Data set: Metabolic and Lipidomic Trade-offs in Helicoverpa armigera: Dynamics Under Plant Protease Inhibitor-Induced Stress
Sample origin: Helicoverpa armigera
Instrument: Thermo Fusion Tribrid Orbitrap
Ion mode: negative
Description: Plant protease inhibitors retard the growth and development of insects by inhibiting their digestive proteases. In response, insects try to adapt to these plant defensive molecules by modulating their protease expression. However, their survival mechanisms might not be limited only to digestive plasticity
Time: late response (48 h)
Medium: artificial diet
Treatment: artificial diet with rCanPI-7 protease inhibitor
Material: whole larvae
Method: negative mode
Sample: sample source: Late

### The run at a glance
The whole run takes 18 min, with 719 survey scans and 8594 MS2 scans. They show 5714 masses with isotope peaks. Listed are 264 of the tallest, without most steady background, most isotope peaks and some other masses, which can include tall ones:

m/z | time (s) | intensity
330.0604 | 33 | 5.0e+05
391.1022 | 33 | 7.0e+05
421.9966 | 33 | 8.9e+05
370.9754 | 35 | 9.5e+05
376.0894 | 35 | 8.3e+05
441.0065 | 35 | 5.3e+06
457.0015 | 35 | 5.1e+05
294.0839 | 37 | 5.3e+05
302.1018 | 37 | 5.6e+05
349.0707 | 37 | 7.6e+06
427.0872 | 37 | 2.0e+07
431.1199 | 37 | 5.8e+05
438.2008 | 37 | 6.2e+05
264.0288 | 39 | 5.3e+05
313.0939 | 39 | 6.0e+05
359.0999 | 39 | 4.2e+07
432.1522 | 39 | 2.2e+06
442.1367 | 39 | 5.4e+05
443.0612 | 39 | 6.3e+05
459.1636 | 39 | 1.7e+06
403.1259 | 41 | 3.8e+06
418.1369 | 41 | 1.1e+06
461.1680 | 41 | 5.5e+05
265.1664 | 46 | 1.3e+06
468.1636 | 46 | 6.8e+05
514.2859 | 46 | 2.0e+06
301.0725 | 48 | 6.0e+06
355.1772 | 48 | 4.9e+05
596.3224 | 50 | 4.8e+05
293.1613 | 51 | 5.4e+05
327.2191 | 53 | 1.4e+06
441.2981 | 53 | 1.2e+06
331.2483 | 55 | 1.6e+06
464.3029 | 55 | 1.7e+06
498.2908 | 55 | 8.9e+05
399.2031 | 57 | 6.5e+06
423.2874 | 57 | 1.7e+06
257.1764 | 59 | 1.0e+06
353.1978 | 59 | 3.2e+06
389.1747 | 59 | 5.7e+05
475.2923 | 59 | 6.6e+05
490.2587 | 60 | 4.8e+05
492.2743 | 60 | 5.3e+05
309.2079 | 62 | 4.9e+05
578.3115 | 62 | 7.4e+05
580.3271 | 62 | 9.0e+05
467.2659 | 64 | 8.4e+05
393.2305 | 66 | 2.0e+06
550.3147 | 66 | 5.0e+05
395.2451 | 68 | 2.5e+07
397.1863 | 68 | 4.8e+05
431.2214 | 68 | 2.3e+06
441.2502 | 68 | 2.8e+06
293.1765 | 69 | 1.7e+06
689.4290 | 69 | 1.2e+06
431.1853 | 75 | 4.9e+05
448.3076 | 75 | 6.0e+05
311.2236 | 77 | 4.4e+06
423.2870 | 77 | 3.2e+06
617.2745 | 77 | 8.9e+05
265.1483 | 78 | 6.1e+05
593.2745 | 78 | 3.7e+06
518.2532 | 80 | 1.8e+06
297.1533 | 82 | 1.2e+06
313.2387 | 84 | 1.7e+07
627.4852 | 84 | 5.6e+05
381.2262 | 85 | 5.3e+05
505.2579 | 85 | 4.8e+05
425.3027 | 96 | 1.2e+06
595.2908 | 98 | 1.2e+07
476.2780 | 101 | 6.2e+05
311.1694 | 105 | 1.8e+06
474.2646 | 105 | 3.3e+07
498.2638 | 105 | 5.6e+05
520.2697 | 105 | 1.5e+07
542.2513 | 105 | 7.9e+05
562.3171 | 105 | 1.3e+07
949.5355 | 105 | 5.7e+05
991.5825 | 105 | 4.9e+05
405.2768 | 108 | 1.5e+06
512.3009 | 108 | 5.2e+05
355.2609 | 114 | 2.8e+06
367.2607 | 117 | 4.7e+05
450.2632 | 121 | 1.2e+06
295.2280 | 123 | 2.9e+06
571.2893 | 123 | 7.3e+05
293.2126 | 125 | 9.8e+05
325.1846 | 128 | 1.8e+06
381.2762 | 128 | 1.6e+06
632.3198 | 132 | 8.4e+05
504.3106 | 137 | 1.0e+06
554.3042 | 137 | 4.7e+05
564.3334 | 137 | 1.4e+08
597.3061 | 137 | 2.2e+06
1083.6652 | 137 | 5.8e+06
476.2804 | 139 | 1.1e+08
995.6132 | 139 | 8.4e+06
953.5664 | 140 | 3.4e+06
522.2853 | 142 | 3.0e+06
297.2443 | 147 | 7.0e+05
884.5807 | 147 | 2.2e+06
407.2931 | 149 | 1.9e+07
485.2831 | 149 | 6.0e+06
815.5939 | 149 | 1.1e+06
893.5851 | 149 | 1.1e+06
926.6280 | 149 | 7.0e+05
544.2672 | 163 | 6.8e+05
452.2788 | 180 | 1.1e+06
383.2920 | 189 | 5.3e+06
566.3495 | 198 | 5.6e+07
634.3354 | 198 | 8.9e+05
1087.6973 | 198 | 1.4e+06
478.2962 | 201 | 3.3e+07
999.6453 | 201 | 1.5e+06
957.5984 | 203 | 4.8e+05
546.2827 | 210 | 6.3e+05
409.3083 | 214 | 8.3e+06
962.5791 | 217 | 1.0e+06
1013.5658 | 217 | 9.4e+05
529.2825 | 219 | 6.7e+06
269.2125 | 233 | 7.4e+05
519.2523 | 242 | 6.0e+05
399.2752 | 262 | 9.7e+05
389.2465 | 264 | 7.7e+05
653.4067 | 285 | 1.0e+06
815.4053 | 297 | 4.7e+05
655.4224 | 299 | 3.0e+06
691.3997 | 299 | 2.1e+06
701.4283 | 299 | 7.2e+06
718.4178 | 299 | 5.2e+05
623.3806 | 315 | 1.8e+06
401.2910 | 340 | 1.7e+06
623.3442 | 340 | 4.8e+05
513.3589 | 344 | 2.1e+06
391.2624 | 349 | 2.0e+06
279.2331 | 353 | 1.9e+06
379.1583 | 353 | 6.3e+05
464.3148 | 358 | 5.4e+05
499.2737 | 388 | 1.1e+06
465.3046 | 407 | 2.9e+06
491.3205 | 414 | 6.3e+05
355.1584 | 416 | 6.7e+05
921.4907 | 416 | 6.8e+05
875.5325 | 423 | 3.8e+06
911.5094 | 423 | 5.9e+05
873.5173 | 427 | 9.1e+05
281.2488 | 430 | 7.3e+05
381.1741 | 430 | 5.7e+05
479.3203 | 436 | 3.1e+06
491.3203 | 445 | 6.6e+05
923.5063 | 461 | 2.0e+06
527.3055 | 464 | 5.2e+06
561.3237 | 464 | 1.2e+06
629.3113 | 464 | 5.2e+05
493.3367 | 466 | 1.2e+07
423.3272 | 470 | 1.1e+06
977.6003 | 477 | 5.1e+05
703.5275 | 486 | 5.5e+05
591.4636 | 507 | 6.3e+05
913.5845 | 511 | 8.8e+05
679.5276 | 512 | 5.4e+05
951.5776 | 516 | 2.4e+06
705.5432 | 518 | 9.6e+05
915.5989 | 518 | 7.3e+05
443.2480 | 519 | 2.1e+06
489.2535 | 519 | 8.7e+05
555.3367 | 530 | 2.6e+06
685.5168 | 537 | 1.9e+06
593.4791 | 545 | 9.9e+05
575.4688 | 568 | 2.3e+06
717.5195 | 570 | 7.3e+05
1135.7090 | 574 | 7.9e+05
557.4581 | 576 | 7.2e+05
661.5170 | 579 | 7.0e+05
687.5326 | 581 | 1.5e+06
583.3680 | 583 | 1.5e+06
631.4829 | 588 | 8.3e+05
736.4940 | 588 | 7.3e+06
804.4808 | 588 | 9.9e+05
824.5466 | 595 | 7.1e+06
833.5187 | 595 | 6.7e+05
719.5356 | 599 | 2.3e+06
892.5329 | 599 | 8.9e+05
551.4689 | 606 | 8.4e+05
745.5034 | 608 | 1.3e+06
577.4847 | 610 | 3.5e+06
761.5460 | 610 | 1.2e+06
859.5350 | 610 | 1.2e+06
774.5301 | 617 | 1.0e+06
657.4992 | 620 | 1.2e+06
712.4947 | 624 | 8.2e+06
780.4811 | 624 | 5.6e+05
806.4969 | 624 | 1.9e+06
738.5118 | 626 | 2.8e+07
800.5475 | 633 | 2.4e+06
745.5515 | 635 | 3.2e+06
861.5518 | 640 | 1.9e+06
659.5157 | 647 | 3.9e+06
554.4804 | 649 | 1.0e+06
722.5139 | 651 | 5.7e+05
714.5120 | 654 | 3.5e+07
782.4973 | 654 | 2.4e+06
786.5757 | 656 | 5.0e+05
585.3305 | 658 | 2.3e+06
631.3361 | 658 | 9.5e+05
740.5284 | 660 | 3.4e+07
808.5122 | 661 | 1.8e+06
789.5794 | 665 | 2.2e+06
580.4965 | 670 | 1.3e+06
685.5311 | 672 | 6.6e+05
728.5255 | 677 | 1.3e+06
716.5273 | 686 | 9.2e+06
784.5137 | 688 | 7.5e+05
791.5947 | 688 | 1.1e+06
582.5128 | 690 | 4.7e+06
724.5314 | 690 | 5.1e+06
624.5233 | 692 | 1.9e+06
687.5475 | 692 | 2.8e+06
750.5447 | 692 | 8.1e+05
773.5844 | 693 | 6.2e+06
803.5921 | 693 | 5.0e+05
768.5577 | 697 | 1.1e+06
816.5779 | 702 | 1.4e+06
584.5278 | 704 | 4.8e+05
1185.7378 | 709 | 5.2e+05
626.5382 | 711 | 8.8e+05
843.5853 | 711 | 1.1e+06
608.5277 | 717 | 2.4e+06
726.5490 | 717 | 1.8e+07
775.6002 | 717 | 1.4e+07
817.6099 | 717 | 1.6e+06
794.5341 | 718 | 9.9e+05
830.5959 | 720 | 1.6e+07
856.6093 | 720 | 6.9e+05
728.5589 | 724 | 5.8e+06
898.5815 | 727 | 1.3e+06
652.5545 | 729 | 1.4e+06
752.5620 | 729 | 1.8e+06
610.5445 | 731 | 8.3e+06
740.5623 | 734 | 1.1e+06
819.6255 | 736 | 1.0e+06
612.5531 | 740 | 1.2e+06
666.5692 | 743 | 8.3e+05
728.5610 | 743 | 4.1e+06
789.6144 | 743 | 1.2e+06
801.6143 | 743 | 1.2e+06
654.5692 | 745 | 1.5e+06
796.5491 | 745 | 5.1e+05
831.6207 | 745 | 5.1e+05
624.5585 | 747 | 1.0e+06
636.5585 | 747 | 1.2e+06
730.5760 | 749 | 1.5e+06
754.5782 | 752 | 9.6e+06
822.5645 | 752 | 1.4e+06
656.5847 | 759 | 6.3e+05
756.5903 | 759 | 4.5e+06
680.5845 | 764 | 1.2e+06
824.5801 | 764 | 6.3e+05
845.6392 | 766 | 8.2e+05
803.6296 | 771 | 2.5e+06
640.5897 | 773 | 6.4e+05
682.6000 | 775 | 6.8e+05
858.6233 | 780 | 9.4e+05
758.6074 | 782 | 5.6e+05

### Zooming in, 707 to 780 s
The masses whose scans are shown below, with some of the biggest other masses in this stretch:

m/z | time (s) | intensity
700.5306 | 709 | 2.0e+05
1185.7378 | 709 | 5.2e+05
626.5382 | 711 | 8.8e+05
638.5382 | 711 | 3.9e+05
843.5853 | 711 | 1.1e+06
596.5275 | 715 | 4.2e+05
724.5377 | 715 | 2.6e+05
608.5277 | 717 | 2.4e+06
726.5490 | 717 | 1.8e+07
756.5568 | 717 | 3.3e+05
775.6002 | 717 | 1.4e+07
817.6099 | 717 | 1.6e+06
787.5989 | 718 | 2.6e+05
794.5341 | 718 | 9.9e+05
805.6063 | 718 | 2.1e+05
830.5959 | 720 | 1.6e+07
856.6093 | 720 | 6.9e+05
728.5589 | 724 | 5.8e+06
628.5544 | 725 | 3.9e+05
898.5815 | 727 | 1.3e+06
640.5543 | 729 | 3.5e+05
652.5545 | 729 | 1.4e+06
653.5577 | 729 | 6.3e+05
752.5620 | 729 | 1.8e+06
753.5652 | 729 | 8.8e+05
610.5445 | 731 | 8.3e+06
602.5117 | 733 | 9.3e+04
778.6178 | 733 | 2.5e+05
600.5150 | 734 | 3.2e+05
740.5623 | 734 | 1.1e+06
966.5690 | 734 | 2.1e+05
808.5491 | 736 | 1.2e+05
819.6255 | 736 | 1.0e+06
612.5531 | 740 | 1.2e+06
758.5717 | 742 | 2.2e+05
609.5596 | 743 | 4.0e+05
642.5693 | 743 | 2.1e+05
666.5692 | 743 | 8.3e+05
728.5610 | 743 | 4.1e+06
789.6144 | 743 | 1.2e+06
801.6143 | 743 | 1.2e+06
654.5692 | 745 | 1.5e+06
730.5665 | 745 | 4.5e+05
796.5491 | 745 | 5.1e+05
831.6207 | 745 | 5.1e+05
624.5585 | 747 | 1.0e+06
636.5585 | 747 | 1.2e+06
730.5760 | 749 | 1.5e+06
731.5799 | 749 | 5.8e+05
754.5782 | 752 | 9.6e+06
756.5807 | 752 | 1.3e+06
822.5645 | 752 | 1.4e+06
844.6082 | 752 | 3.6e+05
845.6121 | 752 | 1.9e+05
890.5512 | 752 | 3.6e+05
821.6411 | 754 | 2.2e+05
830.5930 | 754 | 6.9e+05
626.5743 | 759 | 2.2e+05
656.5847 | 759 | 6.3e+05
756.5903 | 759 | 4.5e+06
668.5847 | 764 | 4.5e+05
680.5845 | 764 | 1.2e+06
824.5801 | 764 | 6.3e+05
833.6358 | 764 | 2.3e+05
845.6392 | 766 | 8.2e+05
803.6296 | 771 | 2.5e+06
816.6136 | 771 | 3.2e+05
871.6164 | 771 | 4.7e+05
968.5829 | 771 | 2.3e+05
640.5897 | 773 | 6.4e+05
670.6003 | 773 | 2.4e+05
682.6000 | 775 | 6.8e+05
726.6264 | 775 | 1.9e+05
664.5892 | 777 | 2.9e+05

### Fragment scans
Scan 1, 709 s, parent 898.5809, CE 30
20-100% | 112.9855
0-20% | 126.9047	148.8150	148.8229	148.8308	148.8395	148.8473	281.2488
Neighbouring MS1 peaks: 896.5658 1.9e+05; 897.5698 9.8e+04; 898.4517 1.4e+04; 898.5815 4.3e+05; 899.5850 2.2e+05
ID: Ion formula probably C46H86NNaO12P-. This ion alone may not settle the call. (p = 0.68).
Peaks:
- 112.9855 C2H2NaO4-
- 281.2488 C18H33O2-

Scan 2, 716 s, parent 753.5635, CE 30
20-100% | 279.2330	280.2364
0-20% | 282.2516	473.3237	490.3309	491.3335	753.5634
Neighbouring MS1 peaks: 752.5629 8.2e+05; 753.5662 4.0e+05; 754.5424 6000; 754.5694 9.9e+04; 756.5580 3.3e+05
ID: A weak lead: PE O-38:4, C43H80NO7P, [M-H]-. What was isolated is the M+1 isotope of that ion. (p = 0.50)

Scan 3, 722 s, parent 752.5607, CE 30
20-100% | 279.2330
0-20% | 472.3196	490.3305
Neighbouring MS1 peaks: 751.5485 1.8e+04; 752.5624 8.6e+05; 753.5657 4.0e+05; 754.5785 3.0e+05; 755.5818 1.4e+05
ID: A weak lead: PE O-38:4, C43H80NO7P, [M-H]-. (p = 0.55).
Peaks:
- 279.2330 C18H31O2-
- 490.3305 C25H49NO6P-

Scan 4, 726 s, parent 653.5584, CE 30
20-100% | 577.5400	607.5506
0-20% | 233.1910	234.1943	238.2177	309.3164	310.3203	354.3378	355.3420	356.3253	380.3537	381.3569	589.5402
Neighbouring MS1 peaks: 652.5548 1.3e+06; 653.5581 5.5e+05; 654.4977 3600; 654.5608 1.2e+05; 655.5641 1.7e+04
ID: The ion is C39H74NO6-. What was isolated is the M+1 isotope of that ion.

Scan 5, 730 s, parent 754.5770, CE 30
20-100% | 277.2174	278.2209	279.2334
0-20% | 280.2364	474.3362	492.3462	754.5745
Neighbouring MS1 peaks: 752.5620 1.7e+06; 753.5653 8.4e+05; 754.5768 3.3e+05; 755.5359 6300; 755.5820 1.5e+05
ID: A weak lead: PE O-38:3, C43H82NO7P, [M-H]-. (p = 0.56).
Peaks:
- 277.2174 C18H29O2-
- 279.2334 C18H31O2-
- 492.3462 C25H51NO6P-
- 754.5745 precursor

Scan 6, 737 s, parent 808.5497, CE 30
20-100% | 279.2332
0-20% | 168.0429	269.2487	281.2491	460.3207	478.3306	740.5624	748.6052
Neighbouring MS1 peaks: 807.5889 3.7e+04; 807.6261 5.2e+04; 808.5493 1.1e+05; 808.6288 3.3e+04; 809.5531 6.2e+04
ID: Ion formula probably C43H80NNaO9P-.
Peaks:
- 269.2487 C17H33O2-
- 279.2332 C18H31O2-
- 281.2491 C18H33O2-

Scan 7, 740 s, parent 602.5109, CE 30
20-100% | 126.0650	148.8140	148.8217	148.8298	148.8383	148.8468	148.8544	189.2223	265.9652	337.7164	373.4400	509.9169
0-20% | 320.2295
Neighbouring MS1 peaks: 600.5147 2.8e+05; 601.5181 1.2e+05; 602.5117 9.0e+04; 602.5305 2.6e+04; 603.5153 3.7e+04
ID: Reads as inorganic or metal-containing ion. (p = 0.65)

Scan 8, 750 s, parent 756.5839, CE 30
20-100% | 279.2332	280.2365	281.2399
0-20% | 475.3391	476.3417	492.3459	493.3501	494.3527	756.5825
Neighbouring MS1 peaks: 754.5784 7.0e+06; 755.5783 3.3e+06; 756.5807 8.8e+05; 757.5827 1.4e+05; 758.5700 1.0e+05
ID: The ion is C43H81NO7P-. What was isolated is the M+2 isotope of that ion.

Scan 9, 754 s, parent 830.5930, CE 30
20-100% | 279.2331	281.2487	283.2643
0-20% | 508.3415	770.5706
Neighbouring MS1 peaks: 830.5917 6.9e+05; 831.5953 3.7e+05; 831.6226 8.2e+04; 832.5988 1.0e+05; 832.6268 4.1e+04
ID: Fragments are those of a phosphatidylcholine. Mass fits PC 36:2, C44H84NO8P, as [M+HCOO]-. Only the total of carbons and double bonds is known.
Peaks:
- 279.2331 C18H31O2-
- 281.2487 C18H33O2-
- 283.2643 C18H35O2-
- 508.3415 C25H51NO7P-
- 770.5706 C43H81NO8P- (C2H4O2 lost)

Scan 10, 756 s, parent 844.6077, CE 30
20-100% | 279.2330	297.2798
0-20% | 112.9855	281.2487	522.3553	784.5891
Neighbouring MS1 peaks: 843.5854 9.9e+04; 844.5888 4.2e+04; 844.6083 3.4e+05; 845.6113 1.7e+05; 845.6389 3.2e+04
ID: Fragments are those of a phosphatidylcholine. Mass fits PC 18:2_19:0, C45H86NO8P, as [M+HCOO]-.
Peaks:
- 279.2330 C18H31O2-
- 281.2487 C18H33O2-
- 297.2798 C19H37O2-
- 522.3553 C26H53NO7P-
- 784.5891 C44H83NO8P- (C2H4O2 lost)

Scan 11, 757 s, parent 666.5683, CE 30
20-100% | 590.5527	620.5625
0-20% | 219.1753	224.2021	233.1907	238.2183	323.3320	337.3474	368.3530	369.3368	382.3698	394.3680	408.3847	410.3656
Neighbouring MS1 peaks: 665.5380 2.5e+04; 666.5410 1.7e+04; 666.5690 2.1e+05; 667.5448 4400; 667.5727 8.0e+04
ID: The ion is C40H76NO6-. (p = 1.00). Likely class: Fatty Acyls.
Peaks:
- 219.1753 C15H23O-
- 233.1907 C16H25O-
- 323.3320 C22H43O-
- 337.3474 C23H45O-
- 368.3530 C23H46NO2-
- 369.3368 C23H45O3-
- 382.3698 C24H48NO2-
- 394.3680 C25H48NO2-
- 590.5527 C38H72NO3- (C2H4O3 lost)
- 620.5625 C39H74NO4- (CH2O2 lost)

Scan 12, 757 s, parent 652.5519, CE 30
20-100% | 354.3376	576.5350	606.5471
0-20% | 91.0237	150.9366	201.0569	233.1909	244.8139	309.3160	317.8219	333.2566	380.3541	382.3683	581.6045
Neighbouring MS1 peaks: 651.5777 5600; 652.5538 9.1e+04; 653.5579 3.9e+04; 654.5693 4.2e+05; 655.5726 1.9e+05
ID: The ion is C39H74NO6-. (p = 1.00).
Peaks:
- 233.1909 C16H25O-
- 309.3160 C21H41O-
- 354.3376 C22H44NO2-
- 380.3541 C24H46NO2-
- 382.3683 C24H48NO2-
- 576.5350 C37H70NO3- (C2H4O3 lost)
- 606.5471 C38H72NO4- (CH2O2 lost)

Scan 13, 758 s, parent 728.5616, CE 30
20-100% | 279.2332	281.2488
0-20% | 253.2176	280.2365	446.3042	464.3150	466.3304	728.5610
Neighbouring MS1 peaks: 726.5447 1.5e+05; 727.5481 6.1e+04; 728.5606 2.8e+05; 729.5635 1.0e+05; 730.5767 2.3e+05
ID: C41H79NO7P-; most likely C41H80NO7P as [M-H]-. No structure assigned. (p = 1.00). Likely class: Glycerophospholipids.
Peaks:
- 279.2332 C18H31O2-
- 281.2488 C18H33O2-
- 464.3150 C23H47NO6P-
- 728.5610 precursor

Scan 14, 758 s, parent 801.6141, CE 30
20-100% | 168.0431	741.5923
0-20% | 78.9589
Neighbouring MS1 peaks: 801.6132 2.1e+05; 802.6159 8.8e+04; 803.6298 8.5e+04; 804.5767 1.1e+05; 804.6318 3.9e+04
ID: C44H86N2O8P-; most likely C43H85N2O6P as [M+HCOO]-. No structure assigned. (p = 0.99). Likely class: Sphingolipids.
Peaks:
- 78.9589 O3P-
- 168.0431 C4H11NO4P-
- 741.5923 C42H82N2O6P- (C2H4O2 lost)

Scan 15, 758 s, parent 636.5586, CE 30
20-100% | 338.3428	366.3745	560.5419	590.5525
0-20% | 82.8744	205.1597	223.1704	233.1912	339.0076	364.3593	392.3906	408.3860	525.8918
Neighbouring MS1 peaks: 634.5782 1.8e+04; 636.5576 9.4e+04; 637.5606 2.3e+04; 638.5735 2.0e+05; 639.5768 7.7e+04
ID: The ion is C39H74NO5-. (p = 0.99). Likely class: Fatty Acyls.
Peaks:
- 205.1597 C14H21O-
- 223.1704 C14H23O2-
- 233.1912 C16H25O-
- 338.3428 C22H44NO-
- 364.3593 C24H46NO-
- 366.3745 C24H48NO-
- 392.3906 C26H50NO-
- 408.3860 C26H50NO2-
- 560.5419 C37H70NO2- (C2H4O3 lost)
- 590.5525 C38H72NO3- (CH2O2 lost)

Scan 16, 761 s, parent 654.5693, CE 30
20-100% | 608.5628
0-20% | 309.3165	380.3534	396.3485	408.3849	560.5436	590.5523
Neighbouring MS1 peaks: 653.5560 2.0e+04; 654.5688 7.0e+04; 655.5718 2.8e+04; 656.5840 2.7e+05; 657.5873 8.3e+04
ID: The ion is C39H76NO6-. (p = 1.00).
Peaks:
- 380.3534 C24H46NO2-
- 560.5436 C37H70NO2- (C2H6O4 lost)
- 590.5523 C38H72NO3- (CH2O2 + H2O lost)
- 608.5628 C38H74NO4- (CH2O2 lost)

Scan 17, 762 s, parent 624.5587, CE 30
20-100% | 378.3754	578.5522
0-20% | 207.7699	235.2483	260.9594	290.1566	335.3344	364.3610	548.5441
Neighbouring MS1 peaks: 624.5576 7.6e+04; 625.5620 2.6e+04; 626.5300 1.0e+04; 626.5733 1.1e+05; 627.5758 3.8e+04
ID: The ion is C38H74NO5-. (p = 1.00). Likely class: Sphingolipids.
Peaks:
- 364.3610 C24H46NO-
- 378.3754 C25H48NO-
- 548.5441 C36H70NO2- (C2H4O3 lost)
- 578.5522 C37H72NO3- (CH2O2 lost)

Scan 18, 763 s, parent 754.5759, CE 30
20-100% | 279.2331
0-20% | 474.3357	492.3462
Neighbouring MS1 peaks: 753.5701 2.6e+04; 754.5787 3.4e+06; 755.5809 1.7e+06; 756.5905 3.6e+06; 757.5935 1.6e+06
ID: [M-H]- of PE O-38:3, C43H82NO7P. (p = 0.92).
Peaks:
- 279.2331 C18H31O2-
- 492.3462 C25H51NO6P-

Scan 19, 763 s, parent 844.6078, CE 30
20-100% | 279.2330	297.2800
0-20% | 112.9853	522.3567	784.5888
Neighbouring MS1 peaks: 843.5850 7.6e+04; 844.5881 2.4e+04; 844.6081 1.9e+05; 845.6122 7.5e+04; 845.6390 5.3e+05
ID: Fragments are those of a phosphatidylcholine. Mass fits PC 18:2_19:0, C45H86NO8P, as [M+HCOO]-.
Peaks:
- 279.2330 C18H31O2-
- 297.2800 C19H37O2-
- 522.3567 C26H53NO7P-
- 784.5888 C44H83NO8P- (C2H4O2 lost)

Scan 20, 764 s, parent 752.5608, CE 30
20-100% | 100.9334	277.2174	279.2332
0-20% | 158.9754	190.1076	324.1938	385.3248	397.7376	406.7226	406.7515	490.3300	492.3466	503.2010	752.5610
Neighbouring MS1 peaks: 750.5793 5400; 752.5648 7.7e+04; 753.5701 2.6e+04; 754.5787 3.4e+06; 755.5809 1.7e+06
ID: The ion is C43H79NO7P-. (p = 0.99). Likely class: Glycerophospholipids.
Peaks:
- 277.2174 C18H29O2-
- 279.2332 C18H31O2-
- 490.3300 C25H49NO6P-
- 492.3466 C25H51NO6P-
- 752.5610 precursor

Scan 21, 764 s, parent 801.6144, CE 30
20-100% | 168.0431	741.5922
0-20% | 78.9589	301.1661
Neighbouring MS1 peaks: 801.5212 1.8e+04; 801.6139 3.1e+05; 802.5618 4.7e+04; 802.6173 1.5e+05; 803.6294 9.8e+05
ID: C44H86N2O8P-; most likely C43H85N2O6P as [M+HCOO]-. No structure assigned. (p = 0.99). Likely class: Sphingolipids.
Peaks:
- 78.9589 O3P-
- 168.0431 C4H11NO4P-
- 741.5922 C42H82N2O6P- (C2H4O2 lost)

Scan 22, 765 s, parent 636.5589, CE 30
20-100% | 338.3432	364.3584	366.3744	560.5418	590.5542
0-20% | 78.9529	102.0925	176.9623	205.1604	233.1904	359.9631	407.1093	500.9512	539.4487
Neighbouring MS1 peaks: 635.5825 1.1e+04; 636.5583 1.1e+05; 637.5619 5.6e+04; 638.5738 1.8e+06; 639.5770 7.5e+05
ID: The ion is C39H74NO5-. (p = 0.99).
Peaks:
- 102.0925 C5H12NO-
- 205.1604 C14H21O-
- 233.1904 C16H25O-
- 338.3432 C22H44NO-
- 364.3584 C24H46NO-
- 366.3744 C24H48NO-
- 560.5418 C37H70NO2- (C2H4O3 lost)
- 590.5542 C38H72NO3- (CH2O2 lost)

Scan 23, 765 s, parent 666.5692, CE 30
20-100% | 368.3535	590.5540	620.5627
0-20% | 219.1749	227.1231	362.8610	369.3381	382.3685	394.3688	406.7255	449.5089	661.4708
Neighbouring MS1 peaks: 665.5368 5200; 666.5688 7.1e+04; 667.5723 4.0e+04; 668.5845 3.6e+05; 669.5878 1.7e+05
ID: The ion is C40H76NO6-. (p = 1.00). Likely class: Fatty Acyls.
Peaks:
- 219.1749 C15H23O-
- 368.3535 C23H46NO2-
- 369.3381 C23H45O3-
- 382.3685 C24H48NO2-
- 394.3688 C25H48NO2-
- 449.5089 C32H65-
- 590.5540 C38H72NO3- (C2H4O3 lost)
- 620.5627 C39H74NO4- (CH2O2 lost)

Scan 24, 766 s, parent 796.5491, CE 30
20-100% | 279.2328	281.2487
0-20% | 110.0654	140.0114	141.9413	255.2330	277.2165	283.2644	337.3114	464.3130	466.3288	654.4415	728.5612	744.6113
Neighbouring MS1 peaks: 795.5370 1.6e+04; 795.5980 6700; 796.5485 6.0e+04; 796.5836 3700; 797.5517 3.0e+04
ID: Appears at about the same time as scan 13, and together they fit one molecule, C41H80NO7P, as [M-H]- there and [M-H+HCOONa]- here. A weak lead: PE O-36:2, C41H80NO7P, [M-H+HCOONa]-. This ion alone may not settle the call. (p = 0.65).
Peaks:
- 255.2330 C16H31O2-
- 279.2328 C18H31O2-
- 281.2487 C18H33O2-
- 337.3114 C22H41O2-
- 466.3288 C23H49NO6P-

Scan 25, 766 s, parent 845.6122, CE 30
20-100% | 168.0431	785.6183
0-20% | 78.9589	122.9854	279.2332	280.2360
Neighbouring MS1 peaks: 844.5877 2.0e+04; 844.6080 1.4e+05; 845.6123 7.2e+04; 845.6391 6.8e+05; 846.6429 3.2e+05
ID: The ion is C46H87NO10P-. What was isolated is the M+1 isotope of that ion. The spectrum may be mixed.

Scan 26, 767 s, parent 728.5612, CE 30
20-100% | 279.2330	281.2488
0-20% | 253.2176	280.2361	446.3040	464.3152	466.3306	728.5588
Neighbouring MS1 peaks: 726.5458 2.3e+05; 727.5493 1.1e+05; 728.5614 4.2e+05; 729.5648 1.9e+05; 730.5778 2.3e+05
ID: Comes out with scan 24, and together they fit one molecule, C41H80NO7P, as [M-H+HCOONa]- there and [M-H]- here. So this ion is probably C41H79NO7P-.
Peaks:
- 279.2330 C18H31O2-
- 281.2488 C18H33O2-
- 446.3040 C23H45NO5P-
- 464.3152 C23H47NO6P-
- 728.5588 precursor

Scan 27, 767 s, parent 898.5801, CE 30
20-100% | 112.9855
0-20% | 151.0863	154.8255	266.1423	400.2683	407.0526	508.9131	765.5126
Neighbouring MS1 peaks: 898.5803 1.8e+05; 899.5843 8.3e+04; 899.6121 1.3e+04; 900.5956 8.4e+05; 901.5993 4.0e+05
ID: Ion formula probably C46H86NNaO12P-. This ion alone may not settle the call. (p = 0.76).
Peaks:
- 112.9855 C2H2NaO4-

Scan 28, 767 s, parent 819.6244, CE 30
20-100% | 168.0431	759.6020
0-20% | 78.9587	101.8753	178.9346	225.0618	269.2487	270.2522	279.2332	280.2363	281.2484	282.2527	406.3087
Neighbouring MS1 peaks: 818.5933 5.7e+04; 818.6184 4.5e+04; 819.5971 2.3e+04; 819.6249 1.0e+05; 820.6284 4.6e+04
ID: A weak lead: SM 38:1;O3, C43H87N2O7P, [M+HCOO]-. (p = 0.60).
Peaks:
- 78.9587 O3P-
- 168.0431 C4H11NO4P-
- 269.2487 C17H33O2-
- 279.2332 C18H31O2-
- 281.2484 C18H33O2-
- 759.6020 C42H84N2O7P- (C2H4O2 lost)

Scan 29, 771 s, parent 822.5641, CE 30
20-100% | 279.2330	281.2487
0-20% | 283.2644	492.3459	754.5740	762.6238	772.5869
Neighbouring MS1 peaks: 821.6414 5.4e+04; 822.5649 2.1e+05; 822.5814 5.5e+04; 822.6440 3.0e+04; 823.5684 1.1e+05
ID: Appears at about the same time as scan 18, and together they fit one molecule, C43H82NO7P, as [M-H]- there and [M-H+HCOONa]- here. A weak lead: PE O-38:3, C43H82NO7P, [M-H+HCOONa]-. This ion alone may not settle the call. (p = 0.63).
Peaks:
- 279.2330 C18H31O2-
- 281.2487 C18H33O2-
- 283.2644 C18H35O2-

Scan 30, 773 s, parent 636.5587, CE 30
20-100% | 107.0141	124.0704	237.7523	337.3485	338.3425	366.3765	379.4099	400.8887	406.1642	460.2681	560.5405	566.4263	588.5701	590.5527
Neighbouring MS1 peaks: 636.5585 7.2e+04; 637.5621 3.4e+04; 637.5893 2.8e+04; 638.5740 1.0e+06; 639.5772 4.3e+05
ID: Ion formula probably C39H74NO5-. (p = 0.79).
Peaks:
- 337.3485 C23H45O-
- 338.3425 C22H44NO-
- 366.3765 C24H48NO-
- 560.5405 C37H70NO2- (C2H4O3 lost)
- 590.5527 C38H72NO3- (CH2O2 lost)

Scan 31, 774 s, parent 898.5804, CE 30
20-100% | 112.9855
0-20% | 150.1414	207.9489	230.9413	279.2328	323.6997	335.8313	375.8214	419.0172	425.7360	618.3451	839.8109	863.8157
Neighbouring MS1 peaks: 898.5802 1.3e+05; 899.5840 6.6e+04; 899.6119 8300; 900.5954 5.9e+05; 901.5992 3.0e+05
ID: Ion formula probably C46H86NNaO12P-. This ion alone may not settle the call. (p = 0.63).
Peaks:
- 112.9855 C2H2NaO4-
- 279.2328 C18H31O2-

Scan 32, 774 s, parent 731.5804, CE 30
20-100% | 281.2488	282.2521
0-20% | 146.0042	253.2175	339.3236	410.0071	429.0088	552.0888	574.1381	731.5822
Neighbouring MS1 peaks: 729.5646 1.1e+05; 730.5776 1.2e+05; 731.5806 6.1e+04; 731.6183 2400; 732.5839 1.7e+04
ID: Probably PE O-36:1, C41H82NO7P, as [M-H]-. What was isolated is the M+1 isotope of that ion. (p = 0.87)

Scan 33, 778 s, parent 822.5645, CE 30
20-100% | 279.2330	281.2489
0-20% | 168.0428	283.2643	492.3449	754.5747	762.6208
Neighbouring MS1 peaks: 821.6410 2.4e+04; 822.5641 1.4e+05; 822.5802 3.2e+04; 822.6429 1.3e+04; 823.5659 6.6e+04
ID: This mass peaks at the same time as that of scan 18, and the two masses fit one molecule, C43H82NO7P, as [M-H]- there and [M-H+HCOONa]- here. A weak lead: PE O-38:3, C43H82NO7P, [M-H+HCOONa]-. This ion alone may not settle the call. (p = 0.64).
Peaks:
- 279.2330 C18H31O2-
- 281.2489 C18H33O2-
- 283.2643 C18H35O2-

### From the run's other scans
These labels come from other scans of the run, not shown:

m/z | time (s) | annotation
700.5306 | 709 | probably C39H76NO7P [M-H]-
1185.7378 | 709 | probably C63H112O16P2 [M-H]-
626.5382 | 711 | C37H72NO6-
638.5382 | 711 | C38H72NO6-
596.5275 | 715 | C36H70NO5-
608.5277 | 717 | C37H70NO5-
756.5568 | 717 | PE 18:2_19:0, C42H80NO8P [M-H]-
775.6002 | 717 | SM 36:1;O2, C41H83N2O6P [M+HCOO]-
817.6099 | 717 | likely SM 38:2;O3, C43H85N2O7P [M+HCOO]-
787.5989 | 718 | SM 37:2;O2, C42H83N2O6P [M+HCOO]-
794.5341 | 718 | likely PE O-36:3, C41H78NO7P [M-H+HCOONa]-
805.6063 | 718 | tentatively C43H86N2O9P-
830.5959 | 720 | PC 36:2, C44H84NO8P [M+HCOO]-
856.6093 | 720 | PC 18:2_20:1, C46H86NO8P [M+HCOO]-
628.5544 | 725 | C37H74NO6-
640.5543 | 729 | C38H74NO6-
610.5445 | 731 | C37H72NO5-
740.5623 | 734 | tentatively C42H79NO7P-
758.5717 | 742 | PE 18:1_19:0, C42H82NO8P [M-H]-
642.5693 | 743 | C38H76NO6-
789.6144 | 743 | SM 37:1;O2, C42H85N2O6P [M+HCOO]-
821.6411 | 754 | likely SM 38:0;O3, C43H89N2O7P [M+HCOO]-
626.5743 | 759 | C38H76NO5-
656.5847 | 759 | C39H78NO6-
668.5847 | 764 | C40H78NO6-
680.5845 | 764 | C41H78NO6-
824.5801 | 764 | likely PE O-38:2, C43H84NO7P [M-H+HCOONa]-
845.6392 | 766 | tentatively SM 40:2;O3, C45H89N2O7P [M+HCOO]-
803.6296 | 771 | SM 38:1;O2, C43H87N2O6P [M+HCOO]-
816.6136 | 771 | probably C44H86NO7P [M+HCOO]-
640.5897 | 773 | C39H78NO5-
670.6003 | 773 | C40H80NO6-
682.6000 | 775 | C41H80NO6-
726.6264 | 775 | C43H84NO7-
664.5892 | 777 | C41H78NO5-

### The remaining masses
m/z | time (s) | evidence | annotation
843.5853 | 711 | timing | probably [M+HCOO+HCOONa]- of the molecule that gives 775.6002 (SM 36:1;O2)
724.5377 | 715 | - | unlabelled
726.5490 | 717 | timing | probably [M-H]- of the molecule that gives 794.5341 (likely PE O-36:3)
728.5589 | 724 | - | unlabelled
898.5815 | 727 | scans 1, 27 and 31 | tentatively C46H86NNaO12P-
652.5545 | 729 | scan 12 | C39H74NO6-
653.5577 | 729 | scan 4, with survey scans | probably an isotope peak of 652.5545
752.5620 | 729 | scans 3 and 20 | tentatively PE O-38:4, C43H80NO7P [M-H]-
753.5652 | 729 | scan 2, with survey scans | probably an isotope peak of 752.5620
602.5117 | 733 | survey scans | probably an isotope peak of 600.5150
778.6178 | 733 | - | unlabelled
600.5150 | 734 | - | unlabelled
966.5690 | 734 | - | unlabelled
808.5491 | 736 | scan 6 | tentatively C43H80NNaO9P-
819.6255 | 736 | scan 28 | tentatively SM 38:1;O3, C43H87N2O7P [M+HCOO]-
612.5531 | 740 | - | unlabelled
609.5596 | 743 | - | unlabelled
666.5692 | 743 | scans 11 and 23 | C40H76NO6-
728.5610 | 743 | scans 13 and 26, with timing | probably [M-H]- of the molecule that gives 796.5491 (tentatively PE O-36:2)
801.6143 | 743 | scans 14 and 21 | probably C43H85N2O6P [M+HCOO]-
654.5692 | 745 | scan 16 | C39H76NO6-
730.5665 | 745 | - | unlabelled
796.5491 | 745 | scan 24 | tentatively PE O-36:2, C41H80NO7P [M-H+HCOONa]-
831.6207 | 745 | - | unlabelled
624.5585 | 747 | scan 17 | C38H74NO5-
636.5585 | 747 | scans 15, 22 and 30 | C39H74NO5-
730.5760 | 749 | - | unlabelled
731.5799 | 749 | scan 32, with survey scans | probably an isotope peak of 730.5760
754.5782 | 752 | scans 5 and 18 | PE O-38:3, C43H82NO7P [M-H]-
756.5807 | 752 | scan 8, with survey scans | probably an isotope peak of 754.5782
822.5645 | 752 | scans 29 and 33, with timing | probably [M-H+HCOONa]- of the molecule that gives 754.5782 (PE O-38:3)
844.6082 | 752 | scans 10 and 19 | PC 18:2_19:0, C45H86NO8P [M+HCOO]-
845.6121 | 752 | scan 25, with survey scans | probably an isotope peak of 844.6082
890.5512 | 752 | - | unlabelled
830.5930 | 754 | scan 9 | PC 36:2, C44H84NO8P [M+HCOO]-
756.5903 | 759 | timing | probably [M-H]- of the molecule that gives 824.5801 (likely PE O-38:2)
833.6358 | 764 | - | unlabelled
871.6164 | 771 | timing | probably [M+HCOO+HCOONa]- of the molecule that gives 803.6296 (SM 38:1;O2)
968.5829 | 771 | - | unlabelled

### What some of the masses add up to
- At 717 s, 2 masses probably come from one molecule, SM 36:1;O2 (C41H83N2O6P): 775.6002 [M+HCOO]- and 843.5853 [M+HCOO+HCOONa]-.
- At 718 s, 2 masses probably come from one molecule, likely PE O-36:3 (C41H78NO7P): 794.5341 [M-H+HCOONa]- and 726.5490 [M-H]-.
- At 745 s, 2 masses probably come from one molecule, tentatively PE O-36:2 (C41H80NO7P): 796.5491 [M-H+HCOONa]- and 728.5610 [M-H]-.
- At 752 s, 2 masses probably come from one molecule, PE O-38:3 (C43H82NO7P): 754.5782 [M-H]- and 822.5645 [M-H+HCOONa]-.
- At 764 s, 2 masses probably come from one molecule, likely PE O-38:2 (C43H84NO7P): 824.5801 [M-H+HCOONa]- and 756.5903 [M-H]-.
- At 771 s, 2 masses probably come from one molecule, SM 38:1;O2 (C43H87N2O6P): 803.6296 [M+HCOO]- and 871.6164 [M+HCOO+HCOONa]-.